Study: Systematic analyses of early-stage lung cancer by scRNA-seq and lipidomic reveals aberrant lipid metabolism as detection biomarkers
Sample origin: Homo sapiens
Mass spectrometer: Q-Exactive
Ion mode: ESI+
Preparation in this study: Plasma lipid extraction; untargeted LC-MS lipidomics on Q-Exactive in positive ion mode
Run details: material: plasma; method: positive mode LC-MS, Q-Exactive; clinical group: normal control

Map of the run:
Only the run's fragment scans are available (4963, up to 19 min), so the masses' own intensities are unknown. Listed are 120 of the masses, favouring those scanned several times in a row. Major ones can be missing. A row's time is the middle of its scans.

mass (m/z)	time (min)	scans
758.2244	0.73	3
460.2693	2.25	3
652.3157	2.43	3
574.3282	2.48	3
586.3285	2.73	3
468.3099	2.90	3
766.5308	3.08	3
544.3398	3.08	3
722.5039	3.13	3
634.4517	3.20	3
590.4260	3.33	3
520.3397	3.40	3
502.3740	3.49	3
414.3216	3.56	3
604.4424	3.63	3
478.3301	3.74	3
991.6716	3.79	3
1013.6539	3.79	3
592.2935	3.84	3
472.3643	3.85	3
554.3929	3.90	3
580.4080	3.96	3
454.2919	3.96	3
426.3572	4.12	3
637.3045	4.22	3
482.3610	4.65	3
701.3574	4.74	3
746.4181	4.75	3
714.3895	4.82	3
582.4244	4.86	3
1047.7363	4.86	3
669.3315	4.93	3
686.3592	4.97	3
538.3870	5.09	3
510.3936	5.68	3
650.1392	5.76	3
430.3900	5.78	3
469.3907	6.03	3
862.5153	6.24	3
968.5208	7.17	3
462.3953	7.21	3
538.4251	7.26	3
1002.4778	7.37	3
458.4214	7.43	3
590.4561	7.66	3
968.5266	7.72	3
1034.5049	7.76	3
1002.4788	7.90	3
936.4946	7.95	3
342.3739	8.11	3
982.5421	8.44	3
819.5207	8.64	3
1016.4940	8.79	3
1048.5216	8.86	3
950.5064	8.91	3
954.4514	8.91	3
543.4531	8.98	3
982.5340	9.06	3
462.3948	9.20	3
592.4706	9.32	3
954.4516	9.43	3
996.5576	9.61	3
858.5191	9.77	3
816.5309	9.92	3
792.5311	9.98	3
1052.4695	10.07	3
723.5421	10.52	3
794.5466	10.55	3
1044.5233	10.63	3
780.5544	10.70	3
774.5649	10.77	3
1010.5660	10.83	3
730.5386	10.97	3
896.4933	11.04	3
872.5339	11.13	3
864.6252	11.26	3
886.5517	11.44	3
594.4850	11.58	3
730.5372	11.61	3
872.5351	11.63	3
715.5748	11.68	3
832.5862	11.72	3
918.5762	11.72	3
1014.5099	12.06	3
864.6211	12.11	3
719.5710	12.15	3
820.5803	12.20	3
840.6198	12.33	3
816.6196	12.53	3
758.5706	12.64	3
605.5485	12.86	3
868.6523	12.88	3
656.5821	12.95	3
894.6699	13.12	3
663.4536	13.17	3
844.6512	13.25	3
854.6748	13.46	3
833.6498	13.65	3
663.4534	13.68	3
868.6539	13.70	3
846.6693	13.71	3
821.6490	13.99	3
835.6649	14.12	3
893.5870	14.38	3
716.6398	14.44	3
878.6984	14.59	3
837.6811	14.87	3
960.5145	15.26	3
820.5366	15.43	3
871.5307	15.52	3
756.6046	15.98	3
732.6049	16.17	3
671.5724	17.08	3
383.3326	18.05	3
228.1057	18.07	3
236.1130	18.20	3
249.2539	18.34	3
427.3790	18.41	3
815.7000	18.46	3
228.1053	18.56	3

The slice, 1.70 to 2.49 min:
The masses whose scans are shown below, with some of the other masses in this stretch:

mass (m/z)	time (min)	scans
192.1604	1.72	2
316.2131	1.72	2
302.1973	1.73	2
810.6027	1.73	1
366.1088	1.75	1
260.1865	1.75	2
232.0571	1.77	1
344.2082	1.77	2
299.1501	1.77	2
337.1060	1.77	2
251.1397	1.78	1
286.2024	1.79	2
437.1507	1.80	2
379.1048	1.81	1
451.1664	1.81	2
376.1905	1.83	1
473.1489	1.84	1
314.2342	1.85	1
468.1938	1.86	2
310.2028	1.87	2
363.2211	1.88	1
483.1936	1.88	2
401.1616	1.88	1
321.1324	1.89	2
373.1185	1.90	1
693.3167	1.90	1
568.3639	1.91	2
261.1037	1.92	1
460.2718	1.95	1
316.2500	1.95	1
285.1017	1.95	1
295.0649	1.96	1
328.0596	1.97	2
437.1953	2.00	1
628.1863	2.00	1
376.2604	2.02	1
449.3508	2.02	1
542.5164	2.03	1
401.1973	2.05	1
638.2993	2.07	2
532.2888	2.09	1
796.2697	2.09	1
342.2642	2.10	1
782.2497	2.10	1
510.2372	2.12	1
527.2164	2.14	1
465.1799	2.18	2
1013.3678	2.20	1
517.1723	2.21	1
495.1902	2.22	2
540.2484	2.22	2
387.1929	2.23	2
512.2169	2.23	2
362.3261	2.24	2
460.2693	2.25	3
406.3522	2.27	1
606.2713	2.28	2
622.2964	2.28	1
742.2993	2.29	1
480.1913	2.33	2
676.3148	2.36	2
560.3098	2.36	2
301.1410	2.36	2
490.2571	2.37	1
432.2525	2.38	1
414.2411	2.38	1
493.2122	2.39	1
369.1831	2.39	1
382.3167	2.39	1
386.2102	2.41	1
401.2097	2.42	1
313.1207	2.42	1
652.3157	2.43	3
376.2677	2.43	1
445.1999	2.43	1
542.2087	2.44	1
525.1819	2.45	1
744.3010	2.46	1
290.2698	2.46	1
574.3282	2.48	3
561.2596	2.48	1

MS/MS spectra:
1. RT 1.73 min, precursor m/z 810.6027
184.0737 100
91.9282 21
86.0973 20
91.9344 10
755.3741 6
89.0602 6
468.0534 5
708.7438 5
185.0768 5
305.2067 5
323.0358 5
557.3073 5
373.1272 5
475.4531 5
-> Lipid: PC 38:4 (C46H84NO8P, [M+H]+).
Fragment ions: 475.4531: C32H59O2+ | 86.0973: C5H12N+

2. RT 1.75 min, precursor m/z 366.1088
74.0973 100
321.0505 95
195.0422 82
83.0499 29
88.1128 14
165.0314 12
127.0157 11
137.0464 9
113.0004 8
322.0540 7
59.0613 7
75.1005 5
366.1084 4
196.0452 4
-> Fragments with one fitting formula: 88.1128 C5H14N+, 74.0973 C4H12N+, 59.0613 C2H7N2+. Ranked ion formulas (unconfirmed): C19H16N3O5+ 0.34.

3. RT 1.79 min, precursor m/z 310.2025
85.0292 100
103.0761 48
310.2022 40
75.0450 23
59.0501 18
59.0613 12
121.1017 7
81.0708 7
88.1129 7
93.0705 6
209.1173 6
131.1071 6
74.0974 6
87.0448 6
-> Level 3: CAR 10:3 | C17H27NO4 | [M+H]+.
Fragment ions: 310.2022: C17H28NO4+ precursor | 209.1173: C12H17O3+ (loss of C5H11NO) | 131.1071: C7H15O2+ (loss of C10H13NO2) | 121.1017: C9H13+ (loss of C8H15NO4) | 103.0761: C5H11O2+ | 93.0705: C7H9+ | 88.1129: C5H14N+ | 87.0448: C4H7O2+ | 85.0292: C4H5O2+ | 81.0708: C6H9+ | 75.0450: C3H7O2+ | 74.0974: C4H12N+ | 59.0501: C3H7O+

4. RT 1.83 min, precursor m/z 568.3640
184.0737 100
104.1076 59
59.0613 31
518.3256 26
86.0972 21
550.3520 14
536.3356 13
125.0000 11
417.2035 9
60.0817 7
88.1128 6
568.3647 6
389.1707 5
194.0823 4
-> Likely formula C27H54NO9P ([M+H]+, ion C27H55NO9P+). Confidence 0.99. Likely class: Glycerophospholipids.
Fragment ions: 568.3647: C27H55NO9P+ precursor | 550.3520: C27H53NO8P+ (loss of H2O) | 536.3356: C26H51NO8P+ (loss of CH4O) | 518.3256: C26H49NO7P+ | 194.0823: C10H12NO3+ | 125.0000: C2H6O4P+ | 104.1076: C5H14NO+ | 88.1128: C5H14N+ | 86.0972: C5H12N+ | 60.0817: C3H10N+
Structure candidates for C27H54NO9P [M+H]+, most likely first: COC(=O)CCCCCCCCCCCCCCCCC(=O)OCC(O)COP(=O)([O-])OCC[N+](C)(C)C (in silico), p=14% | not listed, p=86%

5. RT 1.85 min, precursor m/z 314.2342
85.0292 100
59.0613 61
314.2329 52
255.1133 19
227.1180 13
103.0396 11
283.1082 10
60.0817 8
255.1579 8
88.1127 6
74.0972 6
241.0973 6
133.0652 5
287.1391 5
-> [M+H]+ of CAR 10:1, C17H31NO4 (rule-based lipid annotation).
Fragment ions: 314.2329: C17H32NO4+ precursor | 133.0652: C9H9O+ | 103.0396: C4H7O3+ | 88.1127: C5H14N+ | 85.0292: C4H5O2+ | 74.0972: C4H12N+ | 60.0817: C3H10N+

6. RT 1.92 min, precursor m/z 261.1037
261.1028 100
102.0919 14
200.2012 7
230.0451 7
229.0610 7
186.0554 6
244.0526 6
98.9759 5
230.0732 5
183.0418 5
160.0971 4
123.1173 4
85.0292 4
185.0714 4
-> Fragments with one fitting formula: 123.1173 C9H15+.

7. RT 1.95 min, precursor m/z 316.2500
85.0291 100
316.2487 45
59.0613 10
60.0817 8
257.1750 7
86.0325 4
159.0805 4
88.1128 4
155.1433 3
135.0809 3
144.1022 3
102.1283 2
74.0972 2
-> [M+H]+ of CAR 10:0, C17H33NO4 (rule-based lipid annotation).
Fragment ions: 316.2487: C17H34NO4+ precursor | 257.1750: C14H25O4+ (loss of C3H9N) | 85.0291: C4H5O2+ | 60.0817: C3H10N+

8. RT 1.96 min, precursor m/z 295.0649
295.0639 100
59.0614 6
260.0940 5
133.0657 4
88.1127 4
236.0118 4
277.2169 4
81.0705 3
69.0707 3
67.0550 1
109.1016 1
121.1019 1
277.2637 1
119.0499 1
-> Fragments with one fitting formula: 121.1019 C9H13+, 109.1016 C8H13+, 88.1127 C5H14N+, 81.0705 C6H9+, 69.0707 C5H9+, 67.0550 C5H7+, 59.0614 C2H7N2+.

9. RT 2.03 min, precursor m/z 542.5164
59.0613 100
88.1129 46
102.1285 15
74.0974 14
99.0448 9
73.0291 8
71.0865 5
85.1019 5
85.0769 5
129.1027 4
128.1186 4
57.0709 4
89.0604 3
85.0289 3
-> Best ion formula, uncertain: C33H68NO4+. This spectrum alone may not be enough to confirm it. Some main peaks are unassigned, so the spectrum may be mixed.

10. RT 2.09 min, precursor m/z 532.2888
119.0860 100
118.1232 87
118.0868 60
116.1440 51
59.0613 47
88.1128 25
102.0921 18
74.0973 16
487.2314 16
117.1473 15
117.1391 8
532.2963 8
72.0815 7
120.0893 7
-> Losses from the precursor: C2H7N to 487.2314. Fragments with one fitting formula: 119.0860 C9H11+, 118.1232 C6H16NO+, 118.0868 C5H12NO2+, 117.1391 C6H17N2+, 116.1440 C7H18N+, 88.1128 C5H14N+, 74.0973 C4H12N+, 72.0815 C4H10N+, 59.0613 C2H7N2+.

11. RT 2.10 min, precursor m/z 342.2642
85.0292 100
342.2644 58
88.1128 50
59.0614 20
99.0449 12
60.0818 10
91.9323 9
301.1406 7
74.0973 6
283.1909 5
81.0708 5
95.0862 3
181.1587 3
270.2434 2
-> [M+H]+ of CAR 12:1, C19H35NO4 (rule-based lipid annotation).
Fragment ions: 342.2644: C19H36NO4+ precursor | 283.1909: C16H27O4+ (loss of C3H9N) | 99.0449: C5H7O2+ | 88.1128: C5H14N+ | 85.0292: C4H5O2+ | 81.0708: C6H9+ | 74.0973: C4H12N+ | 60.0818: C3H10N+

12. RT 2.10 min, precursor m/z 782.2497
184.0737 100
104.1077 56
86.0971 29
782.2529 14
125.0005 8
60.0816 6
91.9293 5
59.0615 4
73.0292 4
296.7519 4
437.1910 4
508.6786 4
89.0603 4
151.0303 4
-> Fragments with one fitting formula: 104.1077 C5H14NO+, 86.0971 C5H12N+, 60.0816 C3H10N+.

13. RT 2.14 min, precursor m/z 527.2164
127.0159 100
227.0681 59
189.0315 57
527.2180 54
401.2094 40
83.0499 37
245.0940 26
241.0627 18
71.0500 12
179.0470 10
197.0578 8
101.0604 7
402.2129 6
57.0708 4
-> Likely formula C22H40O10P2 ([M+H]+, ion C22H41O10P2+). Confidence 0.91.
Fragment ions: 527.2180: C22H41O10P2+ precursor | 401.2094: C20H34O6P+ (loss of C2H7O4P) | 245.0940: C11H18O4P+ | 241.0627: C11H14O4P+ | 227.0681: C7H16O6P+ | 197.0578: C6H14O5P+ | 189.0315: C7H10O4P+ | 179.0470: C6H12O4P+ | 127.0159: C2H8O4P+ | 101.0604: C5H9O2+ | 83.0499: C5H7O+ | 71.0500: C4H7O+
Structure candidates for C22H40O10P2 [M+H]+, most likely first: COP(=O)(OC)OCC(CO)(CO)COP(=O)(OC)Oc1ccc(C(C)(C)C)cc1C(C)(C)C (in silico), p=13% | COP(=O)(OC)OCC(CO)(CO)COP(=O)(OC)Oc1c(C(C)(C)C)cccc1C(C)(C)C (in silico), p=4% | not listed, p=83%

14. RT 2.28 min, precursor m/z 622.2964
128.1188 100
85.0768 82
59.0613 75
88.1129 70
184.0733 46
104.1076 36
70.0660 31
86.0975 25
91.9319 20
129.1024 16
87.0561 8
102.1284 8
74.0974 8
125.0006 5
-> Fragments with one fitting formula: 104.1076 C5H14NO+, 102.1284 C6H16N+, 88.1129 C5H14N+, 87.0561 C3H7N2O+, 86.0975 C5H12N+, 85.0768 C4H9N2+, 74.0974 C4H12N+, 70.0660 C4H8N+, 59.0613 C2H7N2+.

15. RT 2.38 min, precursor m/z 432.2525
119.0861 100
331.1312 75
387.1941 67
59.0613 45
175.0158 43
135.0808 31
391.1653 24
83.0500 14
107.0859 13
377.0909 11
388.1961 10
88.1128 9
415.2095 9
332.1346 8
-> Fragments with one fitting formula: 119.0861 C9H11+, 107.0859 C8H11+, 88.1128 C5H14N+, 59.0613 C2H7N2+.

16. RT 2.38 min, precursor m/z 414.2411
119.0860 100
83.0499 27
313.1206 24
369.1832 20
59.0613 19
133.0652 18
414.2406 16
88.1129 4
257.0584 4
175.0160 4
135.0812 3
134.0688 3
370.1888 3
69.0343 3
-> Losses from the precursor: C2H7N to 369.1832. Fragments with one fitting formula: 119.0860 C9H11+, 59.0613 C2H7N2+.

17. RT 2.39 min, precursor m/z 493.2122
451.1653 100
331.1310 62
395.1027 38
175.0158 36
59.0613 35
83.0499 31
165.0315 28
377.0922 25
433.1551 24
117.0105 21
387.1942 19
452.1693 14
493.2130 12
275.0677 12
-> Best ion formula, uncertain: C22H39O8P2+. Another ion of the same compound would help confirm this. Confidence 0.61.
Fragment ions: 493.2130: C22H39O8P2+ precursor | 451.1653: C19H33O8P2+ (loss of C3H6) | 433.1551: C19H31O7P2+ (loss of C3H8O) | 395.1027: C15H25O8P2+ (loss of C7H14) | 377.0922: C15H23O7P2+ (loss of C7H16O) | 175.0158: C6H8O4P+ | 165.0315: C5H10O4P+ | 83.0499: C5H7O+

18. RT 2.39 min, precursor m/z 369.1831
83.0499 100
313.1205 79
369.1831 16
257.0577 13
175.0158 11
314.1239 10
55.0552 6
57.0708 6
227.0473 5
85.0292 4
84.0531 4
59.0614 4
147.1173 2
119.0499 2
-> Best ion formula, uncertain: C21H25N2O4+. A better scan would help confirm this. Confidence 0.70.
Fragment ions: 369.1831: C21H25N2O4+ precursor | 313.1205: C17H17N2O4+ (loss of C4H8) | 257.0577: C13H9N2O4+ (loss of C8H16) | 227.0473: C12H7N2O3+ (loss of C9H18O) | 85.0292: C4H5O2+ | 83.0499: C5H7O+ | 57.0708: C4H9+ | 55.0552: C4H7+

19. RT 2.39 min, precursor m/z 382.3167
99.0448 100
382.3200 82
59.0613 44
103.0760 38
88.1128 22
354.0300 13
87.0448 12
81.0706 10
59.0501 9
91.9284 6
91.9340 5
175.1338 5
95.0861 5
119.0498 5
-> Fragments with one fitting formula: 88.1128 C5H14N+, 87.0448 C4H7O2+, 81.0706 C6H9+, 59.0613 C2H7N2+, 59.0501 C3H7O+. Ranked ion formulas (unconfirmed): C20H40N5O2+ 0.09.

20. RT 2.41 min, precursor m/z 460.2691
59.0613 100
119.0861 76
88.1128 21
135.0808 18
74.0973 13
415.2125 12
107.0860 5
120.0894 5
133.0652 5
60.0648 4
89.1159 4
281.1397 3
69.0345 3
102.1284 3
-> Losses from the precursor: C2H7N to 415.2125. Fragments with one fitting formula: 119.0861 C9H11+, 88.1128 C5H14N+, 74.0973 C4H12N+, 59.0613 C2H7N2+. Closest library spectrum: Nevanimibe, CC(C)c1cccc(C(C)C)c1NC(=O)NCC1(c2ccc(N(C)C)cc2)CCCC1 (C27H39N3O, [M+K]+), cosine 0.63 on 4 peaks; too weak to name it.

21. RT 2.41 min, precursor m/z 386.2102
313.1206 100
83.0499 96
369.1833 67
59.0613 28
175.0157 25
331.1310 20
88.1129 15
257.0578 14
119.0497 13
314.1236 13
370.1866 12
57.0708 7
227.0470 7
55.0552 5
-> Best ion formula, uncertain: C19H33NO5P+. Confidence 0.64.
Fragment ions: 369.1833: C19H30O5P+ (loss of NH3) | 313.1206: C15H22O5P+ (loss of C4H11N) | 257.0578: C11H14O5P+ (loss of C8H19N) | 227.0470: C10H12O4P+ (loss of C9H21NO) | 175.0157: C6H8O4P+ | 119.0497: C8H7O+ | 83.0499: C5H7O+ | 57.0708: C4H9+ | 55.0552: C4H7+

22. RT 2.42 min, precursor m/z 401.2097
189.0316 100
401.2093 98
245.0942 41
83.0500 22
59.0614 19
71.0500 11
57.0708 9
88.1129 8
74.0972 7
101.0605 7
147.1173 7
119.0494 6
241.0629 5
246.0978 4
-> Best ion formula, uncertain: C20H34O6P+. Confidence 0.61.
Fragment ions: 401.2093: C20H34O6P+ precursor | 245.0942: C11H18O4P+ (loss of C9H16O2) | 241.0629: C11H14O4P+ (loss of C9H20O2) | 189.0316: C7H10O4P+ | 147.1173: C11H15+ | 119.0494: C8H7O+ | 101.0605: C5H9O2+ | 83.0500: C5H7O+ | 71.0500: C4H7O+ | 57.0708: C4H9+

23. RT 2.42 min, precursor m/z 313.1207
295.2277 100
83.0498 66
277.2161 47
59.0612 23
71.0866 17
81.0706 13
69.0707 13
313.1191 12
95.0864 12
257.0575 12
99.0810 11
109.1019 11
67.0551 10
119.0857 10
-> Best ion formula, uncertain: C14H21N2O4S+. This spectrum alone may not be enough to confirm it. Confidence 0.61.
Fragment ions: 119.0857: C9H11+ (loss of C5H10N2O4S) | 109.1019: C8H13+ | 99.0810: C6H11O+ | 95.0864: C7H11+ | 83.0498: C5H7O+ | 81.0706: C6H9+ | 71.0866: C5H11+ | 69.0707: C5H9+ | 67.0551: C5H7+ | 59.0612: C2H7N2+
Structure candidates for C14H20N2O4S [M+H]+, most likely first: Methionyl-tyrosine, CSCCC(N)C(=O)NC(Cc1ccc(O)cc1)C(=O)O, p=40% | not listed, p=60%

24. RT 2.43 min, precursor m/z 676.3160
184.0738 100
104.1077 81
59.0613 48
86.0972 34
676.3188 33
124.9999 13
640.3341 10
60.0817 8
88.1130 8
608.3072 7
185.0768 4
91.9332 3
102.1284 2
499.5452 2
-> Fragments with one fitting formula: 104.1077 C5H14NO+, 88.1130 C5H14N+, 86.0972 C5H12N+, 60.0817 C3H10N+, 59.0613 C2H7N2+.

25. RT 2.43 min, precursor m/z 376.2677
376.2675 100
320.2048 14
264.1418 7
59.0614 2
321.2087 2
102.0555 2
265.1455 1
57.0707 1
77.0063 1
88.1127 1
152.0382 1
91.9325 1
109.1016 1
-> The ion is C17H39NNaO6+. Another ion of the same compound would help confirm this.

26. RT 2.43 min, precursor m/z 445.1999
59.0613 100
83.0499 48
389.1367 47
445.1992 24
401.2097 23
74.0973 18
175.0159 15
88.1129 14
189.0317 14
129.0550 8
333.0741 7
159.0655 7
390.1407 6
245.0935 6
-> Losses from the precursor: CO2 to 401.2097. Fragments with one fitting formula: 88.1129 C5H14N+, 74.0973 C4H12N+, 59.0613 C2H7N2+.

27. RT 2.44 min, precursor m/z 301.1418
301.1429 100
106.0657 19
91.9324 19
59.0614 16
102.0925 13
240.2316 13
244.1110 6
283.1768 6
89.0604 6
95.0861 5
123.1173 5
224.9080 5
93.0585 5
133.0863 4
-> Fragments with one fitting formula: 123.1173 C9H15+, 106.0657 C7H8N+, 95.0861 C7H11+, 89.0604 C4H9O2+, 59.0614 C2H7N2+.

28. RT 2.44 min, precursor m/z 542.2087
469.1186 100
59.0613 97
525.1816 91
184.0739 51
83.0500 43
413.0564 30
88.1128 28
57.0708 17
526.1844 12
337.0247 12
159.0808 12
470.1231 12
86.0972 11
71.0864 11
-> Best ion formula, uncertain: C25H38NO8P2+. Confidence 0.58.
Fragment ions: 525.1816: C25H35O8P2+ (loss of NH3) | 469.1186: C21H27O8P2+ (loss of C4H11N) | 413.0564: C17H19O8P2+ (loss of C8H19N) | 337.0247: C11H15O8P2+ | 159.0808: C11H11O+ | 83.0500: C5H7O+ | 71.0864: C5H11+ | 57.0708: C4H9+

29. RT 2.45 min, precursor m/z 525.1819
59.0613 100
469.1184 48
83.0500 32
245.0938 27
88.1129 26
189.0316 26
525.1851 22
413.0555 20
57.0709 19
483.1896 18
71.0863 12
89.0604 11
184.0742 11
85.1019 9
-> Fragments with one fitting formula: 89.0604 C4H9O2+, 88.1129 C5H14N+, 85.1019 C6H13+, 71.0863 C5H11+, 59.0613 C2H7N2+, 57.0709 C4H9+. Ranked ion formulas (unconfirmed): C26H29N4O6S+ 0.09.

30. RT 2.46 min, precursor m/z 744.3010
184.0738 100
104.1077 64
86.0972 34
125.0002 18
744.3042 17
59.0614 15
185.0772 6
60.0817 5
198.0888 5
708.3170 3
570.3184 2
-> Fragments with one fitting formula: 104.1077 C5H14NO+, 86.0972 C5H12N+, 60.0817 C3H10N+, 59.0614 C2H7N2+.

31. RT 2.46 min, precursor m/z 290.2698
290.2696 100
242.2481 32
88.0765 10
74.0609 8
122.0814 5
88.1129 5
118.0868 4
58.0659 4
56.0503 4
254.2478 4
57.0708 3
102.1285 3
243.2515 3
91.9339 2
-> Likely formula C16H35NO3 ([M+H]+, ion C16H36NO3+). Confidence 0.88. Likely class: Organonitrogen compounds.
Fragment ions: 290.2696: C16H36NO3+ precursor | 254.2478: C16H32NO+ (loss of 2 H2O) | 242.2481: C15H32NO+ (loss of CH4O2) | 122.0814: C4H12NO3+ (loss of C12H24) | 118.0868: C5H12NO2+ (loss of C11H24O) | 102.1285: C6H16N+ (loss of C10H20O3) | 88.1129: C5H14N+ | 88.0765: C4H10NO+ | 74.0609: C3H8NO+ | 58.0659: C3H8N+ | 57.0708: C4H9+ | 56.0503: C3H6N+
Structure candidates for C16H35NO3 [M+H]+, most likely first: N,N-bis(2-hydroxyethyl)dodecan-1-amine oxide, CCCCCCCCCCCC[N+]([O-])(CCO)CCO, p=49% | not listed, p=51%

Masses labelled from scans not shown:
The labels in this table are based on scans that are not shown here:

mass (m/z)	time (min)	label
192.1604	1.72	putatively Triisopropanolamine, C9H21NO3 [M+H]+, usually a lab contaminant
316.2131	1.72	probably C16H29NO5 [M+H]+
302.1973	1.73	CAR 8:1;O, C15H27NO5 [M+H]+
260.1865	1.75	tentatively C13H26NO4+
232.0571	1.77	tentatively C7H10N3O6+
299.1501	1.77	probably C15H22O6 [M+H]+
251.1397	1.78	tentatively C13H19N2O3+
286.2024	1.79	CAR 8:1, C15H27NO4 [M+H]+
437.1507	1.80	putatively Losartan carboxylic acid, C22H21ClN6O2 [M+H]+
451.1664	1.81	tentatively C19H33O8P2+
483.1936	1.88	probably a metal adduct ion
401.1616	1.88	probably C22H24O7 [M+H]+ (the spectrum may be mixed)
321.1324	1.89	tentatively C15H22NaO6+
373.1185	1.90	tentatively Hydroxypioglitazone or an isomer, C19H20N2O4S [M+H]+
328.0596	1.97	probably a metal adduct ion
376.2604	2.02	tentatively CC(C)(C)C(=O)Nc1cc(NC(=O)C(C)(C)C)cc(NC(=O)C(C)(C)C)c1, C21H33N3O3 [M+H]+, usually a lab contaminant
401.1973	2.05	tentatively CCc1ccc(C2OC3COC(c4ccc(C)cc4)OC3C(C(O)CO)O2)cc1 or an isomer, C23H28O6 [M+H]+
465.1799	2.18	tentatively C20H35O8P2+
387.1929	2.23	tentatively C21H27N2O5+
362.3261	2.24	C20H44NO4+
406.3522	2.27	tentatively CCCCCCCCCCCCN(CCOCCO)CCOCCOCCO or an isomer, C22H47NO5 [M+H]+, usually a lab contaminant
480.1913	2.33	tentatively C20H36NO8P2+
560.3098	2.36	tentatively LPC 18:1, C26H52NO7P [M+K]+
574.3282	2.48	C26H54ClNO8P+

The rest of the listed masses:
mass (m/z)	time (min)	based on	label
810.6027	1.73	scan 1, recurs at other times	PC 38:4, C46H84NO8P [M+H]+ (perhaps background, or a peak's tail)
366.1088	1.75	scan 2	unknown
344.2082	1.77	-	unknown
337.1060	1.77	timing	probably [M+K]+ of the molecule that gives 299.1501 (C15H22O6)
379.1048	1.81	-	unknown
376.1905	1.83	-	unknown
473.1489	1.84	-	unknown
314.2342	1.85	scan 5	CAR 10:1, C17H31NO4 [M+H]+
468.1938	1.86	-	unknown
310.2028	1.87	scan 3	CAR 10:3, C17H27NO4 [M+H]+
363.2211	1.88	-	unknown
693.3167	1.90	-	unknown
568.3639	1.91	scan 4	probably C27H54NO9P [M+H]+
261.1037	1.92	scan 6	unknown
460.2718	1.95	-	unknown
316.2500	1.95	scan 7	CAR 10:0, C17H33NO4 [M+H]+
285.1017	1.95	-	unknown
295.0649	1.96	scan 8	unknown
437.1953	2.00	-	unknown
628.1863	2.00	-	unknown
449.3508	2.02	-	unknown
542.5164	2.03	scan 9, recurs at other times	tentatively C33H68NO4+ (the spectrum may be mixed) (perhaps background, or a peak's tail)
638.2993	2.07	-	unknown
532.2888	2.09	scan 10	unknown
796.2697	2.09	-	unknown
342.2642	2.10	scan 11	CAR 12:1, C19H35NO4 [M+H]+
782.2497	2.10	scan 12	unknown
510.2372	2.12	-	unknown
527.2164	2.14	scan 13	probably C22H40O10P2 [M+H]+
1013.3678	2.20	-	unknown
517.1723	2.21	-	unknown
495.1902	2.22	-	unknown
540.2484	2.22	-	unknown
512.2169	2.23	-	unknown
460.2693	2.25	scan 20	unknown
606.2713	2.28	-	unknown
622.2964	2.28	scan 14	unknown
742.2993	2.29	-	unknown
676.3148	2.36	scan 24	unknown
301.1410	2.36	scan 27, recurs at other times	unknown (perhaps background, or a peak's tail)
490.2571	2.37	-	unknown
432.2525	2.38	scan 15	unknown
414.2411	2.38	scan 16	unknown
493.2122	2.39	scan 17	tentatively C22H39O8P2+
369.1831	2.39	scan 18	tentatively C21H25N2O4+
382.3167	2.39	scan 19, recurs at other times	unknown (perhaps background, or a peak's tail)
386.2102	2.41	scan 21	tentatively C19H33NO5P+
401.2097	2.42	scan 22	tentatively C20H34O6P+
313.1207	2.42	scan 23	tentatively C14H21N2O4S+
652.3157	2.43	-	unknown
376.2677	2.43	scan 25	probably C17H39NNaO6+
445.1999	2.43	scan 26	unknown
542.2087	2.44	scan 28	tentatively C25H38NO8P2+
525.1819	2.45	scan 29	unknown
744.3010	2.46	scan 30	unknown
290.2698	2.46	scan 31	probably C16H35NO3 [M+H]+
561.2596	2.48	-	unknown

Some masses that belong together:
- At 1.77 min, 2 masses probably come from one molecule, C15H22O6: 299.1501 [M+H]+ and 337.1060 [M+K]+.